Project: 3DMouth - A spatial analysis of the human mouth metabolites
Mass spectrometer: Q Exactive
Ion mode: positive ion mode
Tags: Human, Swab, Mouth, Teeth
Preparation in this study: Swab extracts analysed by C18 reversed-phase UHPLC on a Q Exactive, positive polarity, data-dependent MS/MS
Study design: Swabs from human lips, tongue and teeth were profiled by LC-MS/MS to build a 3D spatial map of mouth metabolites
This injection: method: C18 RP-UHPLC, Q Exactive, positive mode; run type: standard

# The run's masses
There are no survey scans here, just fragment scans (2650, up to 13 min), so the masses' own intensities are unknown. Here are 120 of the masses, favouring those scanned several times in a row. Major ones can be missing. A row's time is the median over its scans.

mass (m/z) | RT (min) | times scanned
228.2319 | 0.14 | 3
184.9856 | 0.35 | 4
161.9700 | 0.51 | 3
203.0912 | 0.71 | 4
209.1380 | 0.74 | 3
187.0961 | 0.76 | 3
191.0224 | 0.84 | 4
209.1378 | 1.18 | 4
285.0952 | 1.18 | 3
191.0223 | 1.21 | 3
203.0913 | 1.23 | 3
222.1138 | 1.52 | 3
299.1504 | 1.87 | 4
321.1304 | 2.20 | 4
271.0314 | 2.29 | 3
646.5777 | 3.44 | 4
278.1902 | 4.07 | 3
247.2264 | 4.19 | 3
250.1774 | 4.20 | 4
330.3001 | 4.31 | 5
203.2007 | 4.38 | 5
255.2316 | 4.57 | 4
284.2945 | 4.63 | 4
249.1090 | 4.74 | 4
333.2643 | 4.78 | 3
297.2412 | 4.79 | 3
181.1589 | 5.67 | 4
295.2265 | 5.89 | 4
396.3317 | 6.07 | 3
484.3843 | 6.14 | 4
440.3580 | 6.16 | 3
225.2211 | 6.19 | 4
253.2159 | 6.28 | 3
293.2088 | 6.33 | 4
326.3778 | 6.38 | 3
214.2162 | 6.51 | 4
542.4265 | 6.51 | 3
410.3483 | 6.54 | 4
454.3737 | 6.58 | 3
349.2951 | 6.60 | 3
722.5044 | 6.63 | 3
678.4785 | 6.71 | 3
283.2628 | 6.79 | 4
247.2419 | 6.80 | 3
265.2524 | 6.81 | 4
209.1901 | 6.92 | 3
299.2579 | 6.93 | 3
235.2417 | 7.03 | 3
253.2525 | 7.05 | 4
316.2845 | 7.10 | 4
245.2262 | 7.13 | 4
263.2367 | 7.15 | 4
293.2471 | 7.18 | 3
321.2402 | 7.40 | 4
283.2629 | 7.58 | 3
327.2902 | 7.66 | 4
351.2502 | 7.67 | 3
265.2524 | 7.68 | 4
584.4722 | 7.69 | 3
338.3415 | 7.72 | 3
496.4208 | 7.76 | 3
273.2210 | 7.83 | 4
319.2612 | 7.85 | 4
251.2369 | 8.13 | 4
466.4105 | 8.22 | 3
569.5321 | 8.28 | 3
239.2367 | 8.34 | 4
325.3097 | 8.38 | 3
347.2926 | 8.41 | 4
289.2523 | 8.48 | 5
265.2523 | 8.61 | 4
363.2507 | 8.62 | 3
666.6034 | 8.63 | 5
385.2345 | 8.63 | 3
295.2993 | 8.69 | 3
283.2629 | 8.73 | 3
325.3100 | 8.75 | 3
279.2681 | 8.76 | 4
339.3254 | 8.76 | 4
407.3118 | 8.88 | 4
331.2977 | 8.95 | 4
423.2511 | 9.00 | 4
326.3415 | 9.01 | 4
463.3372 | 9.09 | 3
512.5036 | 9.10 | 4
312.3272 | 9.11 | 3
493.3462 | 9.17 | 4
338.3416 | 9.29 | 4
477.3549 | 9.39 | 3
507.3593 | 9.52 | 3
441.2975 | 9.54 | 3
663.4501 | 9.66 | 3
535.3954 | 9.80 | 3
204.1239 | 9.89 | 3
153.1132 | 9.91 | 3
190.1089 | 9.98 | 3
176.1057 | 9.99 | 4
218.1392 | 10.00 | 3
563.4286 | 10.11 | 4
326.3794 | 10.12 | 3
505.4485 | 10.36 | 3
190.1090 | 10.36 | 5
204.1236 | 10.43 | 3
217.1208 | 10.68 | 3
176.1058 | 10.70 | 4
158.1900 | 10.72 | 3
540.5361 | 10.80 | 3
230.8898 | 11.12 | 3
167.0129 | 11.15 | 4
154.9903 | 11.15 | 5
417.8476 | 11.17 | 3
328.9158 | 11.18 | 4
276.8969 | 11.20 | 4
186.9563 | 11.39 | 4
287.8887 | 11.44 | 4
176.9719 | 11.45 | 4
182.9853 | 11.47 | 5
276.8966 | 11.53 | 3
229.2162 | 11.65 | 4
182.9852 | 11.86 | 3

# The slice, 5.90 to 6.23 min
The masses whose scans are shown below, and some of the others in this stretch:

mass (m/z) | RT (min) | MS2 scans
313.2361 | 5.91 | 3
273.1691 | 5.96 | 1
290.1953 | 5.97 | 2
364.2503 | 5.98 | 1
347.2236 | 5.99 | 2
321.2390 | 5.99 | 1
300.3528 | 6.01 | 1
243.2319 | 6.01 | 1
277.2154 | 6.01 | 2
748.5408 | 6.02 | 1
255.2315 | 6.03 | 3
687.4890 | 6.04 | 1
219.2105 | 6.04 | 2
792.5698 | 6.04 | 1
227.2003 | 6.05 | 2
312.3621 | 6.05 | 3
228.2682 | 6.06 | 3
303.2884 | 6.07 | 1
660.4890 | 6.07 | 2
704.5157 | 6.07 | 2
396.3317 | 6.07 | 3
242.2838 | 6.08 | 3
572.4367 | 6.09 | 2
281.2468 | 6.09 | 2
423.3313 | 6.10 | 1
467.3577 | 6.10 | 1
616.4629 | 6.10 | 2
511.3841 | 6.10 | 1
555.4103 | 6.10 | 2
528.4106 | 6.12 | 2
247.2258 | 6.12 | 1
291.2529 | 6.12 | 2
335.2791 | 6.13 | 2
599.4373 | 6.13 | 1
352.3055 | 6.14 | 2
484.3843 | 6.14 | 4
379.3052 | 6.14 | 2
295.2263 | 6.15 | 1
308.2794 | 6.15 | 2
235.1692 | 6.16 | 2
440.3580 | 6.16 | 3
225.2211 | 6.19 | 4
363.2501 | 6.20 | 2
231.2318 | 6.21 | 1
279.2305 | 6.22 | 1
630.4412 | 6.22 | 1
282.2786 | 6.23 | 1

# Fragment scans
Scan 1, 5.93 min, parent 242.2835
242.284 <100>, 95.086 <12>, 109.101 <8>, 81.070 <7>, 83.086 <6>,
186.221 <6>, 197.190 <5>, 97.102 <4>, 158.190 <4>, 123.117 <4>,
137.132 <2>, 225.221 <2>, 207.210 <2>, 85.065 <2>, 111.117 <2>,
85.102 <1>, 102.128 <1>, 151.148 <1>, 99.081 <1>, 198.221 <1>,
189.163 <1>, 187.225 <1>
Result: Ion formula C16H36N+; adduct and structure open.

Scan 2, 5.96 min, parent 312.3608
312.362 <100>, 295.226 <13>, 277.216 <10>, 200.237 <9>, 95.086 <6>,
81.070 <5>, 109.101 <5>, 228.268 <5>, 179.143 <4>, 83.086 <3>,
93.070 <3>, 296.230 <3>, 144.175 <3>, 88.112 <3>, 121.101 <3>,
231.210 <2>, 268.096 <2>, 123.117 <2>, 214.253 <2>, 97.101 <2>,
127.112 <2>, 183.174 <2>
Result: Ion formula probably C21H46N+. A better scan would help confirm this.

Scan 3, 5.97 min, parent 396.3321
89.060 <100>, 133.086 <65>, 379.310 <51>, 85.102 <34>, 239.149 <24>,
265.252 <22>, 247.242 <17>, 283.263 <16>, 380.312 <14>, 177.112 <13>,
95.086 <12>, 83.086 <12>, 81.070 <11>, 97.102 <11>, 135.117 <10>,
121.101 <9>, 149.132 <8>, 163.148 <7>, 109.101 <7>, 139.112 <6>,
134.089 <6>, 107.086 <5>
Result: C20H46NO6+; most likely C20H42O6 as [M+NH4]+. No structure assigned. Class: Organooxygen compounds.
Possible structures for C20H42O6 [M+NH4]+ (probability): 2-[2-[2-[2-(2-decoxyethoxy)ethoxy]ethoxy]ethoxy]ethanol, CCCCCCCCCCOCCOCCOCCOCCOCCO, p=0.42; CCCCCCC(C)CCOCCOCCOCCOCCOCCO, p=0.03; none of these, p=0.55
Peak formulas, by exact mass: 81.070 = C6H9+; 83.086 = C6H11+; 85.102 = C6H13+; 89.060 = C4H9O2+; 95.086 = C7H11+; 97.102 = C7H13+; 107.086 = C8H11+; 109.101 = C8H13+; 121.101 = C9H13+; 133.086 = C6H13O3+; 135.117 = C10H15+; 139.112 = C9H15O+; 149.132 = C11H17+; 163.148 = C12H19+; 177.112 = C8H17O4+; 239.149 = C10H23O6+; 247.242 = C18H31+; 265.252 = C18H33O+; 283.263 = C18H35O2+

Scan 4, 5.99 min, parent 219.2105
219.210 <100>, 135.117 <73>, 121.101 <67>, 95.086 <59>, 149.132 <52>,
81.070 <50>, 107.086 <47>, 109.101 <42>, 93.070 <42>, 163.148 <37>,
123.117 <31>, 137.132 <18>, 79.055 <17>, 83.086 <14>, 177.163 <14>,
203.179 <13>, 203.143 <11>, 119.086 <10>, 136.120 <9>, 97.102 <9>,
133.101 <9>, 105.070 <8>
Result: Ion formula C16H27+; adduct and structure open.
Peak formulas, by exact mass: 79.055 = C6H7+; 81.070 = C6H9+; 83.086 = C6H11+; 93.070 = C7H9+; 95.086 = C7H11+; 97.102 = C7H13+; 105.070 = C8H9+; 107.086 = C8H11+; 109.101 = C8H13+; 119.086 = C9H11+; 121.101 = C9H13+ loss of C7H14; 133.101 = C10H13+ loss of C6H14; 135.117 = C10H15+ loss of C6H12; 137.132 = C10H17+ loss of C6H10; 149.132 = C11H17+ loss of C5H10; 163.148 = C12H19+ loss of C4H8; 177.163 = C13H21+ loss of C3H6; 203.179 = C15H23+ loss of CH4; 219.210 = C16H27+ precursor

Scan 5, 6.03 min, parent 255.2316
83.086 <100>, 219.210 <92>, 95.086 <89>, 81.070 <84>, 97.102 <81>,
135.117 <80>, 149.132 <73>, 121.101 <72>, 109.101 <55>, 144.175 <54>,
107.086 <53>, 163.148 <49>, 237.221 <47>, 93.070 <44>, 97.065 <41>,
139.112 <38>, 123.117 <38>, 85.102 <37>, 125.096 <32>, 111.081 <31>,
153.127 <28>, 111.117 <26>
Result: Ion formula C16H31O2+; adduct and structure open. Class: Fatty Acyls.
Peak formulas, by exact mass: 81.070 = C6H9+; 83.086 = C6H11+; 85.102 = C6H13+; 93.070 = C7H9+; 95.086 = C7H11+; 97.065 = C6H9O+; 97.102 = C7H13+; 107.086 = C8H11+; 109.101 = C8H13+; 111.081 = C7H11O+; 111.117 = C8H15+; 121.101 = C9H13+; 125.096 = C8H13O+; 135.117 = C10H15+; 139.112 = C9H15O+; 153.127 = C10H17O+; 219.210 = C16H27+ loss of 2 H2O; 237.221 = C16H29O+ loss of H2O

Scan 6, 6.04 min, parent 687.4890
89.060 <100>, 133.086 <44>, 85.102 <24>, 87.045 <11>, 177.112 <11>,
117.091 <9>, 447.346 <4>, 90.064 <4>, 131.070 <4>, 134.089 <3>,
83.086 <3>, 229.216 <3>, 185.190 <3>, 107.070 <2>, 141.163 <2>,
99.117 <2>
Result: [M+H]+ of C34H70O13; a weak lead is CCCCCCCCCCOCCOCCOCCOCCOCCOCCOCCOCCOCCOCCOCCOCCO or something close to it.
Peak formulas, by exact mass: 85.102 = C6H13+; 87.045 = C4H7O2+; 89.060 = C4H9O2+; 117.091 = C6H13O2+; 133.086 = C6H13O3+; 177.112 = C8H17O4+

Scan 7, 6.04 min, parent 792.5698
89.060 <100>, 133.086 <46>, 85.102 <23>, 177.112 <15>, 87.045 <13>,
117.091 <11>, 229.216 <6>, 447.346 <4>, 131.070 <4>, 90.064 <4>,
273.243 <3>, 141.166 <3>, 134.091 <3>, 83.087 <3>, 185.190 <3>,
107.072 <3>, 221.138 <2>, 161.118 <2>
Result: [M+NH4]+ of C38H78O15; a weak lead is CCCCCCCCCCOCCOCCOCCOCCOCCOCCOCCOCCOCCOCCOCCOCCOCCOCCO or something close to it. Class: Organooxygen compounds.
Peak formulas, by exact mass: 85.102 = C6H13+; 87.045 = C4H7O2+; 89.060 = C4H9O2+; 117.091 = C6H13O2+; 133.086 = C6H13O3+; 177.112 = C8H17O4+; 229.216 = C14H29O2+

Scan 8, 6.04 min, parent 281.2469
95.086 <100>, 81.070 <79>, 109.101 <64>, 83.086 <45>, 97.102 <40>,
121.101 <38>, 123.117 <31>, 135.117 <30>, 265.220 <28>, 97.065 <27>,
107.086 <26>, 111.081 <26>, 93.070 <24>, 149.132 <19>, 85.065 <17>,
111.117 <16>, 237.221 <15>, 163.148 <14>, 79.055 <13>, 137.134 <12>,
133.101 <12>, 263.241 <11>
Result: C18H32O2, [M+H]+: FA 18:2 or an isomer (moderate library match). Compound class: fatty acid.
Peak formulas, by exact mass: 79.055 = C6H7+; 81.070 = C6H9+; 83.086 = C6H11+; 85.065 = C5H9O+; 93.070 = C7H9+; 95.086 = C7H11+; 97.065 = C6H9O+; 97.102 = C7H13+; 107.086 = C8H11+; 109.101 = C8H13+; 111.081 = C7H11O+; 111.117 = C8H15+; 121.101 = C9H13+; 133.101 = C10H13+; 135.117 = C10H15+; 149.132 = C11H17+; 163.148 = C12H19+

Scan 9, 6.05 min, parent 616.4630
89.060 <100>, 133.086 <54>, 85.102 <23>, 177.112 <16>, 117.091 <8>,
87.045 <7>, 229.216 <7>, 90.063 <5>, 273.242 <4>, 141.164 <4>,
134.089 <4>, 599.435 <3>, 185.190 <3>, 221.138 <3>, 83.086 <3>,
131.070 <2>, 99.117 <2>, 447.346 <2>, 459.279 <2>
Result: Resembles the [M+NH4]+ spectrum of Polidocanol (CCCCCCCCCCCCOCCOCCOCCOCCOCCOCCOCCOCCOCCO, m/z 600.4681); the precursor differs by +O. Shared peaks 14, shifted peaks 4. Formula C30H62O11, [M+NH4]+. Likely change: an extra oxygen (hydroxylated or oxidized form). The formula is firmer than the structure.
Peak formulas, by exact mass: 83.086 = C6H11+; 85.102 = C6H13+; 87.045 = C4H7O2+; 89.060 = C4H9O2+; 99.117 = C7H15+; 117.091 = C6H13O2+; 131.070 = C6H11O3+; 133.086 = C6H13O3+; 177.112 = C8H17O4+; 185.190 = C12H25O+; 221.138 = C10H21O5+; 229.216 = C14H29O2+; 273.242 = C16H33O3+; 599.435 = C30H63O11+ loss of NH3

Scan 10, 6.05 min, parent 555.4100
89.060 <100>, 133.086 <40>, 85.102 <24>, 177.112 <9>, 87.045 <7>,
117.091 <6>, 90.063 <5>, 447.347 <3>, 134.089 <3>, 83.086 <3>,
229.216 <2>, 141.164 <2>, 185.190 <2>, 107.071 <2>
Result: C28H59O10+; most likely C28H58O10 as [M+H]+. No structure assigned. Class: Organooxygen compounds.
Possible structures for C28H58O10 [M+H]+ (probability): CCCCCCCCCCOCCOCCOCCOCCOCCOCCOCCOCCOCCO, p=0.47; CC(C)CCCCCCCOCCOCCOCCOCCOCCOCCOCCOCCOCCO, p=0.05; CCCCCCC(CCC)OCCOCCOCCOCCOCCOCCOCCOCCOCCO, p=0.03; none of these, p=0.45
Peak formulas, by exact mass: 85.102 = C6H13+; 87.045 = C4H7O2+; 89.060 = C4H9O2+; 117.091 = C6H13O2+; 133.086 = C6H13O3+; 177.112 = C8H17O4+

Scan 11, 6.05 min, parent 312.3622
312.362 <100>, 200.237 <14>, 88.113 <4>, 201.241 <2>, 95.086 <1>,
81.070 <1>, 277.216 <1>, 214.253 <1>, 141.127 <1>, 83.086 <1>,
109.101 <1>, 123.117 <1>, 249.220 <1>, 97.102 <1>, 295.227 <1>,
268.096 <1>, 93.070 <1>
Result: Ion formula C21H46N+; adduct and structure open. Class: Organonitrogen compounds.
Peak formulas, by exact mass: 83.086 = C6H11+; 88.113 = C5H14N+; 97.102 = C7H13+; 200.237 = C13H30N+; 214.253 = C14H32N+ loss of C7H14; 312.362 = C21H46N+ precursor

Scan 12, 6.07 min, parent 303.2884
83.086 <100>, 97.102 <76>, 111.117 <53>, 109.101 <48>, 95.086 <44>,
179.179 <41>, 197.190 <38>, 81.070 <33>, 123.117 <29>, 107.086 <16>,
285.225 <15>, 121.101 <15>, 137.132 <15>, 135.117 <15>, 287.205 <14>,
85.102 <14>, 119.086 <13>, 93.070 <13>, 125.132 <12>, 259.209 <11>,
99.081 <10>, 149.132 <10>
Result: Small ions: 99.081 C6H11O+, 97.102 C7H13+, 95.086 C7H11+, 93.070 C7H9+, 85.102 C6H13+, 83.086 C6H11+, 81.070 C6H9+. Ranked ion formulas (unconfirmed): C18H39O3+, score 0.43. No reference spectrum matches.

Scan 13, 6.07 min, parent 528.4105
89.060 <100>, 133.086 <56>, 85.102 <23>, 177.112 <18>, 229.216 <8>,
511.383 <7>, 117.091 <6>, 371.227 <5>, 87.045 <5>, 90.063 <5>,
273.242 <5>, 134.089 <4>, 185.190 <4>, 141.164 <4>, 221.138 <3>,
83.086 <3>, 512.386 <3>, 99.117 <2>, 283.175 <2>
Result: [M+NH4]+ of C26H54O9; a weak lead is CCCCCCCCCCOCCOCCOCCOCCOCCOCCOCCOCCO or something close to it. Class: Organooxygen compounds.
Peak formulas, by exact mass: 85.102 = C6H13+; 87.045 = C4H7O2+; 89.060 = C4H9O2+; 117.091 = C6H13O2+; 133.086 = C6H13O3+; 177.112 = C8H17O4+; 229.216 = C14H29O2+; 273.242 = C16H33O3+; 371.227 = C16H35O9+; 511.383 = C26H55O9+ loss of NH3

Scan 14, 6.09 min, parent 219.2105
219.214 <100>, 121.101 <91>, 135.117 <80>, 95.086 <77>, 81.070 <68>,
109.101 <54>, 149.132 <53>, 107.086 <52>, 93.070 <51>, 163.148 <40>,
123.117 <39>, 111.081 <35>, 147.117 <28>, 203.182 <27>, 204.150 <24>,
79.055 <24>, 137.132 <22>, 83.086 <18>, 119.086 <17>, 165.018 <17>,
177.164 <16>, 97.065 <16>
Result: Ion formula C16H27+; adduct and structure open.
Peak formulas, by exact mass: 79.055 = C6H7+; 81.070 = C6H9+; 83.086 = C6H11+; 93.070 = C7H9+; 95.086 = C7H11+; 107.086 = C8H11+; 109.101 = C8H13+; 119.086 = C9H11+; 121.101 = C9H13+ loss of C7H14; 135.117 = C10H15+ loss of C6H12; 137.132 = C10H17+ loss of C6H10; 147.117 = C11H15+ loss of C5H12; 149.132 = C11H17+ loss of C5H10; 163.148 = C12H19+ loss of C4H8; 177.164 = C13H21+ loss of C3H6; 219.214 = C16H27+ precursor

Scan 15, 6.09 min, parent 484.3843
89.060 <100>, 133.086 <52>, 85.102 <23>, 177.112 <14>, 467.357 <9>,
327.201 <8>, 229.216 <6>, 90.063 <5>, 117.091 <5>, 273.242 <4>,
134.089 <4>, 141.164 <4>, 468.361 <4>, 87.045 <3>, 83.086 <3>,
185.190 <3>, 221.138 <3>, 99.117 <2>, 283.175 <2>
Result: [M+NH4]+ of C24H50O8; a weak lead is CCCCCCCCCCOCCOCCOCCOCCOCCOCCOCCO or something close to it. Class: Organooxygen compounds.
Peak formulas, by exact mass: 85.102 = C6H13+; 89.060 = C4H9O2+; 117.091 = C6H13O2+; 133.086 = C6H13O3+; 177.112 = C8H17O4+; 229.216 = C14H29O2+; 327.201 = C14H31O8+; 467.357 = C24H51O8+ loss of NH3

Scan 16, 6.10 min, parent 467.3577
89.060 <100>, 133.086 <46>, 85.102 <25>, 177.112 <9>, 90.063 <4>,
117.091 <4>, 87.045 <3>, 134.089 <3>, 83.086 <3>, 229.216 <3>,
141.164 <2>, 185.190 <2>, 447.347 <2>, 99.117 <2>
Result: Elutes with scan 15, and the two masses fit one molecule, C24H50O8, as [M+NH4]+ there and [M+H]+ here. That would make the ion C24H51O8+.
Peak formulas, by exact mass: 85.102 = C6H13+; 89.060 = C4H9O2+; 133.086 = C6H13O3+; 177.112 = C8H17O4+

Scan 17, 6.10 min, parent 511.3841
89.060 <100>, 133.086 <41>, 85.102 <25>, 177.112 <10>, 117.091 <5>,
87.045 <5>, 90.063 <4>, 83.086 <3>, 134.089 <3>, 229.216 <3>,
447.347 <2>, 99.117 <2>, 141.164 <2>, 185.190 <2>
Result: Comes out with scan 13, and together they fit one molecule, C26H54O9, as [M+NH4]+ there and [M+H]+ here. The ion is then C26H55O9+.
Possible structures for C26H54O9 [M+H]+ (probability): CCCCCCCCCCOCCOCCOCCOCCOCCOCCOCCOCCO, p=0.32; CC(C)CCCCCCCOCCOCCOCCOCCOCCOCCOCCOCCO, p=0.03; none of these, p=0.65
Peak formulas, by exact mass: 85.102 = C6H13+; 87.045 = C4H7O2+; 89.060 = C4H9O2+; 117.091 = C6H13O2+; 133.086 = C6H13O3+; 177.112 = C8H17O4+

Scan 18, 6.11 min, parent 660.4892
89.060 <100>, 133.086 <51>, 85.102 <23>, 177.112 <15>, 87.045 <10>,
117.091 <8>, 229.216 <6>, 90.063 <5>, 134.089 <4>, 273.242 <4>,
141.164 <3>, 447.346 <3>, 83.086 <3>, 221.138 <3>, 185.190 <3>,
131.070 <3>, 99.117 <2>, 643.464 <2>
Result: [M+NH4]+ of C32H66O12; a weak lead is CCCCCCCCCCOCCOCCOCCOCCOCCOCCOCCOCCOCCOCCOCCO or something close to it. Class: Organooxygen compounds.
Peak formulas, by exact mass: 85.102 = C6H13+; 87.045 = C4H7O2+; 89.060 = C4H9O2+; 117.091 = C6H13O2+; 133.086 = C6H13O3+; 177.112 = C8H17O4+; 229.216 = C14H29O2+

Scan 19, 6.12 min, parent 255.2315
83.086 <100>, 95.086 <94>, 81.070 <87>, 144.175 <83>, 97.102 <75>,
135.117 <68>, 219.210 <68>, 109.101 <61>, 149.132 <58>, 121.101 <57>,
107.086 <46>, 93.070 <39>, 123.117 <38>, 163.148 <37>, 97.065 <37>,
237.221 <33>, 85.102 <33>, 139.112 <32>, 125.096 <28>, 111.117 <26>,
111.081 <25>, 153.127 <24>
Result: Ion formula C16H31O2+; adduct and structure open. Class: Fatty Acyls.
Peak formulas, by exact mass: 81.070 = C6H9+; 83.086 = C6H11+; 85.102 = C6H13+; 93.070 = C7H9+; 95.086 = C7H11+; 97.065 = C6H9O+; 97.102 = C7H13+; 107.086 = C8H11+; 109.101 = C8H13+; 111.081 = C7H11O+; 111.117 = C8H15+; 121.101 = C9H13+; 125.096 = C8H13O+; 135.117 = C10H15+; 139.112 = C9H15O+; 153.127 = C10H17O+; 219.210 = C16H27+ loss of 2 H2O; 237.221 = C16H29O+ loss of H2O

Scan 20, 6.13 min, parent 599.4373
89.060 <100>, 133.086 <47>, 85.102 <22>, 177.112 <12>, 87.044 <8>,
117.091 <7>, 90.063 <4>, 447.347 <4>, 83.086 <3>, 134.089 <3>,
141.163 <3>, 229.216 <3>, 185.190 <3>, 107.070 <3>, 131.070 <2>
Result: Elutes with scan 9, and the two masses fit one molecule, C30H62O11, as [M+NH4]+ there and [M+H]+ here. [M+H]+ of C30H62O11; a weak lead is CCCCCCCCCCOCCOCCOCCOCCOCCOCCOCCOCCOCCOCCO or something close to it. Class: Organooxygen compounds.
Peak formulas, by exact mass: 85.102 = C6H13+; 87.044 = C4H7O2+; 89.060 = C4H9O2+; 117.091 = C6H13O2+; 133.086 = C6H13O3+; 177.112 = C8H17O4+

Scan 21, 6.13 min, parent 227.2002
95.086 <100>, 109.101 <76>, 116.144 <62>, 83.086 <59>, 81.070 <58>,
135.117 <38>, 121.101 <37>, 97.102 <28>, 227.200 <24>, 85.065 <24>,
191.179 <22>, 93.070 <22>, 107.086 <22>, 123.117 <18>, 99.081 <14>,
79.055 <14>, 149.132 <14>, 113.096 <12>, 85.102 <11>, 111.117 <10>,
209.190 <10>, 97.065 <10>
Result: C14H27O2+; most likely C14H26O2 as [M+H]+. No structure assigned.
Peak formulas, by exact mass: 79.055 = C6H7+; 81.070 = C6H9+; 83.086 = C6H11+; 85.065 = C5H9O+; 85.102 = C6H13+; 93.070 = C7H9+; 95.086 = C7H11+; 97.065 = C6H9O+; 97.102 = C7H13+; 99.081 = C6H11O+; 107.086 = C8H11+; 109.101 = C8H13+; 111.117 = C8H15+; 113.096 = C7H13O+; 121.101 = C9H13+; 149.132 = C11H17+; 191.179 = C14H23+ loss of 2 H2O; 209.190 = C14H25O+ loss of H2O; 227.200 = C14H27O2+ precursor

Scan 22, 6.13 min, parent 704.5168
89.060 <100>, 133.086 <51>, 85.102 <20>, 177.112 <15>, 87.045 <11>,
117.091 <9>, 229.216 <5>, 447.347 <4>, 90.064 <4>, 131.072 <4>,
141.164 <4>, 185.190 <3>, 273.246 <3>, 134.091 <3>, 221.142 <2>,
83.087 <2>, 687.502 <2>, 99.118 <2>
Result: Appears at about the same time as scan 6, and the two masses fit one molecule, C34H70O13, as [M+H]+ there and [M+NH4]+ here. [M+NH4]+ of C34H70O13; a weak lead is CCCCCCCCCCOCCOCCOCCOCCOCCOCCOCCOCCOCCOCCOCCOCCO or something close to it. Class: Organooxygen compounds.
Peak formulas, by exact mass: 85.102 = C6H13+; 87.045 = C4H7O2+; 89.060 = C4H9O2+; 117.091 = C6H13O2+; 133.086 = C6H13O3+; 177.112 = C8H17O4+; 229.216 = C14H29O2+

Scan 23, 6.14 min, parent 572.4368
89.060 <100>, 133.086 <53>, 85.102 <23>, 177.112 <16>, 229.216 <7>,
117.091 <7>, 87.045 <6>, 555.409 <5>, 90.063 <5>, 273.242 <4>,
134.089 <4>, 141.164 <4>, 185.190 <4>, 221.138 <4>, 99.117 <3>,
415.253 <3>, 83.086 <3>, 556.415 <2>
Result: Appears at about the same time as scan 10, and the two masses fit one molecule, C28H58O10, as [M+H]+ there and [M+NH4]+ here. [M+NH4]+ of C28H58O10; a weak lead is CCCCCCCCCCOCCOCCOCCOCCOCCOCCOCCOCCOCCO or something close to it. Class: Organooxygen compounds.
Peak formulas, by exact mass: 85.102 = C6H13+; 87.045 = C4H7O2+; 89.060 = C4H9O2+; 117.091 = C6H13O2+; 133.086 = C6H13O3+; 141.164 = C10H21+; 177.112 = C8H17O4+; 229.216 = C14H29O2+; 273.242 = C16H33O3+; 555.409 = C28H59O10+ loss of NH3

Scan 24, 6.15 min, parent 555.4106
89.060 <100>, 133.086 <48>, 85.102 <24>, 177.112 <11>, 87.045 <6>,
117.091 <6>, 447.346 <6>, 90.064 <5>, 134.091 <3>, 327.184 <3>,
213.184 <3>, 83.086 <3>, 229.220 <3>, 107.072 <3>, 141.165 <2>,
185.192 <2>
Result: Elutes with scan 23, and together they fit one molecule, C28H58O10, as [M+NH4]+ there and [M+H]+ here. The ion is then C28H59O10+.
Possible structures for C28H58O10 [M+H]+ (probability): CCCCCCCCCCOCCOCCOCCOCCOCCOCCOCCOCCOCCO, p=0.47; CC(C)CCCCCCCOCCOCCOCCOCCOCCOCCOCCOCCOCCO, p=0.05; CCCCCCC(CCC)OCCOCCOCCOCCOCCOCCOCCOCCOCCO, p=0.03; none of these, p=0.45
Peak formulas, by exact mass: 85.102 = C6H13+; 87.045 = C4H7O2+; 89.060 = C4H9O2+; 117.091 = C6H13O2+; 133.086 = C6H13O3+; 177.112 = C8H17O4+

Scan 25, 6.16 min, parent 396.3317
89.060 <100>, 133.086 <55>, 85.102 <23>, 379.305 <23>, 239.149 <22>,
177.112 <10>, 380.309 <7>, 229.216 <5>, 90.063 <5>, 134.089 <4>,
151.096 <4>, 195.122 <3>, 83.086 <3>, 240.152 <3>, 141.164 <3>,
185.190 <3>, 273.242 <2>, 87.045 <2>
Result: [M+NH4]+ of C20H42O6; a weak lead is 2-[2-[2-[2-(2-decoxyethoxy)ethoxy]ethoxy]ethoxy]ethanol, CCCCCCCCCCOCCOCCOCCOCCOCCO or something close to it. Class: Organooxygen compounds.
Peak formulas, by exact mass: 85.102 = C6H13+; 89.060 = C4H9O2+; 133.086 = C6H13O3+; 177.112 = C8H17O4+; 239.149 = C10H23O6+; 379.305 = C20H43O6+ loss of NH3

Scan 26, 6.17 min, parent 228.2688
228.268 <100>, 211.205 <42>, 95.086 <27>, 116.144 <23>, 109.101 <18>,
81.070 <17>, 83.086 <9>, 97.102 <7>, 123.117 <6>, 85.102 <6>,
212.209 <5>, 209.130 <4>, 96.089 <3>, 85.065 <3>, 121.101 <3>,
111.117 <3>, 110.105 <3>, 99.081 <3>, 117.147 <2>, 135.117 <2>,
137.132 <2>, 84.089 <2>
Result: Ion formula C15H34N+; adduct and structure open.

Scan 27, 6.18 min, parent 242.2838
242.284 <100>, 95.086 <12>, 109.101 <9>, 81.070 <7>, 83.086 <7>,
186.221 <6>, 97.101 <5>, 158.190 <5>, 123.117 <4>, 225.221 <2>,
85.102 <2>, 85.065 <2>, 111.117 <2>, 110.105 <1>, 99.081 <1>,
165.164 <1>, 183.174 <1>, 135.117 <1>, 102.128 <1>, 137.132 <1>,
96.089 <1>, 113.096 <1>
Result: Ion formula C16H36N+; adduct and structure open.

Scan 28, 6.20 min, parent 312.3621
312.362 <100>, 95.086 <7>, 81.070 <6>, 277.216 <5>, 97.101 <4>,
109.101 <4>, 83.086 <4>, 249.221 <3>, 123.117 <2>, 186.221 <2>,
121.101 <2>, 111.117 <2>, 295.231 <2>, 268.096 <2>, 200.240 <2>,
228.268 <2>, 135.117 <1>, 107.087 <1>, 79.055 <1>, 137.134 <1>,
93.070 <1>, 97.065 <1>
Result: Ion formula probably C21H46N+.

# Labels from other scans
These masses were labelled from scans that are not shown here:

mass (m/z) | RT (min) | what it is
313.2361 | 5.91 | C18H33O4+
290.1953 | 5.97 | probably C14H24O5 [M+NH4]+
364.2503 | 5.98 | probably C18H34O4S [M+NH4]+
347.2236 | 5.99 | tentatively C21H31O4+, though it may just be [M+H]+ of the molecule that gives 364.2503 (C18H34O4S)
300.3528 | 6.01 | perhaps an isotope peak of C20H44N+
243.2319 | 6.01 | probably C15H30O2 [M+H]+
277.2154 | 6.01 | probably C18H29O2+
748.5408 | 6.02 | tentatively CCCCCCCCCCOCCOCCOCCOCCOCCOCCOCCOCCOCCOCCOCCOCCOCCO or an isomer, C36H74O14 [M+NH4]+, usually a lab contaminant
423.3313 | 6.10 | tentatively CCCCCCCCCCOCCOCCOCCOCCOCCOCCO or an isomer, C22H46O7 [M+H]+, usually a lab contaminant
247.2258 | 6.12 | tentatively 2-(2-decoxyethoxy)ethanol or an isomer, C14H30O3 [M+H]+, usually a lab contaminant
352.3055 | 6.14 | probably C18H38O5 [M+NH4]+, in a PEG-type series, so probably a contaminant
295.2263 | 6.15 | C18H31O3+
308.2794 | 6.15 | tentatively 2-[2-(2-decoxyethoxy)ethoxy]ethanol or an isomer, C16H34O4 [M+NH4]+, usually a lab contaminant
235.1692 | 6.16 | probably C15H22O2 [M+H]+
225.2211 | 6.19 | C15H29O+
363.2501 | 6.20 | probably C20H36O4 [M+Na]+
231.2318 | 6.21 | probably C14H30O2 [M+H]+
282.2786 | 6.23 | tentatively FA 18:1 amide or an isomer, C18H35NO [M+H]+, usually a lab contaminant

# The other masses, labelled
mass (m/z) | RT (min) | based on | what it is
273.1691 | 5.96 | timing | probably [M+H]+ of the molecule that gives 290.1953 (C14H24O5)
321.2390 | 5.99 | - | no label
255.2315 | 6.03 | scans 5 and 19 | C16H31O2+
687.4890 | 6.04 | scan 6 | tentatively CCCCCCCCCCOCCOCCOCCOCCOCCOCCOCCOCCOCCOCCOCCOCCO or an isomer, C34H70O13 [M+H]+, usually a lab contaminant
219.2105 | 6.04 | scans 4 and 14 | C16H27+
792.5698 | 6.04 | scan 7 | tentatively CCCCCCCCCCOCCOCCOCCOCCOCCOCCOCCOCCOCCOCCOCCOCCOCCOCCO or an isomer, C38H78O15 [M+NH4]+, usually a lab contaminant
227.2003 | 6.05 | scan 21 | probably C14H26O2 [M+H]+
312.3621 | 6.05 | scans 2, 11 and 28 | tentatively C21H46N+
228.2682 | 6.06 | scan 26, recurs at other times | probably C15H34N+ (perhaps background, or a peak's tail)
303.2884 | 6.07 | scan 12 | no label
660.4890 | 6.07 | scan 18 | tentatively CCCCCCCCCCOCCOCCOCCOCCOCCOCCOCCOCCOCCOCCOCCO or an isomer, C32H66O12 [M+NH4]+, usually a lab contaminant
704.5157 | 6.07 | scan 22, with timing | probably [M+NH4]+ of the molecule that gives 687.4890 (C34H70O13), usually a lab contaminant
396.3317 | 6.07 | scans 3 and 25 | tentatively 2-[2-[2-[2-(2-decoxyethoxy)ethoxy]ethoxy]ethoxy]ethanol or an isomer, C20H42O6 [M+NH4]+, usually a lab contaminant
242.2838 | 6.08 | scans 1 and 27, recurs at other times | probably C16H36N+ (perhaps background, or a peak's tail)
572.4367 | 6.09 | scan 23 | tentatively CCCCCCCCCCOCCOCCOCCOCCOCCOCCOCCOCCOCCO or an isomer, C28H58O10 [M+NH4]+, usually a lab contaminant
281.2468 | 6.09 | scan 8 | tentatively FA 18:2 or an isomer, C18H32O2 [M+H]+
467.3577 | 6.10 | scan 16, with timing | probably [M+H]+ of the molecule that gives 484.3843 (tentatively CCCCCCCCCCOCCOCCOCCOCCOCCOCCOCCO or an isomer), usually a lab contaminant
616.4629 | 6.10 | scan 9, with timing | probably [M+NH4]+ of the molecule that gives 599.4373 (tentatively CCCCCCCCCCOCCOCCOCCOCCOCCOCCOCCOCCOCCOCCO or an isomer), usually a lab contaminant
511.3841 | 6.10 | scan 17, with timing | probably [M+H]+ of the molecule that gives 528.4106 (tentatively CCCCCCCCCCOCCOCCOCCOCCOCCOCCOCCOCCO or an isomer), usually a lab contaminant
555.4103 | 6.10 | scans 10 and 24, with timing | probably [M+H]+ of the molecule that gives 572.4367 (tentatively CCCCCCCCCCOCCOCCOCCOCCOCCOCCOCCOCCOCCO or an isomer), usually a lab contaminant
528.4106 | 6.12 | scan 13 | tentatively CCCCCCCCCCOCCOCCOCCOCCOCCOCCOCCOCCO or an isomer, C26H54O9 [M+NH4]+, usually a lab contaminant
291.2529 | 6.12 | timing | probably [M+H]+ of the molecule that gives 308.2794 (tentatively 2-[2-(2-decoxyethoxy)ethoxy]ethanol or an isomer), usually a lab contaminant
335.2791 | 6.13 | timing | probably [M+H]+ of the molecule that gives 352.3055 (C18H38O5), in a PEG-type series, so probably a contaminant
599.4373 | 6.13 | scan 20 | tentatively CCCCCCCCCCOCCOCCOCCOCCOCCOCCOCCOCCOCCOCCO or an isomer, C30H62O11 [M+H]+, usually a lab contaminant
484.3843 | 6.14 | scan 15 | tentatively CCCCCCCCCCOCCOCCOCCOCCOCCOCCOCCO or an isomer, C24H50O8 [M+NH4]+, usually a lab contaminant
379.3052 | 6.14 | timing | probably [M+H]+ of the molecule that gives 396.3317 (C20H42O6), usually a lab contaminant
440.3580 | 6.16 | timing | probably [M+NH4]+ of the molecule that gives 423.3313 (tentatively CCCCCCCCCCOCCOCCOCCOCCOCCOCCO or an isomer), usually a lab contaminant
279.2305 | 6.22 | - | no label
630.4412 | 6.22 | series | likely an ethoxylated polymer, in a series 44.026 Da apart in neutral mass

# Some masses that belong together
- At 5.97 min, 2 masses probably come from one molecule, C14H24O5: 290.1953 [M+NH4]+ and 273.1691 [M+H]+.
- At 6.04 min, 2 masses probably come from one molecule, tentatively CCCCCCCCCCOCCOCCOCCOCCOCCOCCOCCOCCOCCOCCOCCOCCO or an isomer (C34H70O13), usually a lab contaminant: 687.4890 [M+H]+ and 704.5157 [M+NH4]+.
- At 6.07 min, 2 masses probably come from one molecule, tentatively 2-[2-[2-[2-(2-decoxyethoxy)ethoxy]ethoxy]ethoxy]ethanol or an isomer (C20H42O6), usually a lab contaminant: 396.3317 [M+NH4]+ and 379.3052 [M+H]+.
- At 6.09 min, 2 masses probably come from one molecule, tentatively CCCCCCCCCCOCCOCCOCCOCCOCCOCCOCCOCCOCCO or an isomer (C28H58O10), usually a lab contaminant: 572.4367 [M+NH4]+ and 555.4103 [M+H]+.
- At 6.10 min, 2 masses probably come from one molecule, tentatively CCCCCCCCCCOCCOCCOCCOCCOCCOCCO or an isomer (C22H46O7), usually a lab contaminant: 423.3313 [M+H]+ and 440.3580 [M+NH4]+.
- At 6.12 min, 2 masses probably come from one molecule, tentatively CCCCCCCCCCOCCOCCOCCOCCOCCOCCOCCOCCO or an isomer (C26H54O9), usually a lab contaminant: 528.4106 [M+NH4]+ and 511.3841 [M+H]+.
- At 6.13 min, 2 masses probably come from one molecule, tentatively CCCCCCCCCCOCCOCCOCCOCCOCCOCCOCCOCCOCCOCCO or an isomer (C30H62O11), usually a lab contaminant: 599.4373 [M+H]+ and 616.4629 [M+NH4]+.
- At 6.14 min, 2 masses probably come from one molecule, C18H38O5, in a PEG-type series, so probably a contaminant: 352.3055 [M+NH4]+ and 335.2791 [M+H]+.
- At 6.14 min, 2 masses probably come from one molecule, tentatively CCCCCCCCCCOCCOCCOCCOCCOCCOCCOCCO or an isomer (C24H50O8), usually a lab contaminant: 484.3843 [M+NH4]+ and 467.3577 [M+H]+.
- At 6.15 min, 2 masses probably come from one molecule, tentatively 2-[2-(2-decoxyethoxy)ethoxy]ethanol or an isomer (C16H34O4), usually a lab contaminant: 308.2794 [M+NH4]+ and 291.2529 [M+H]+.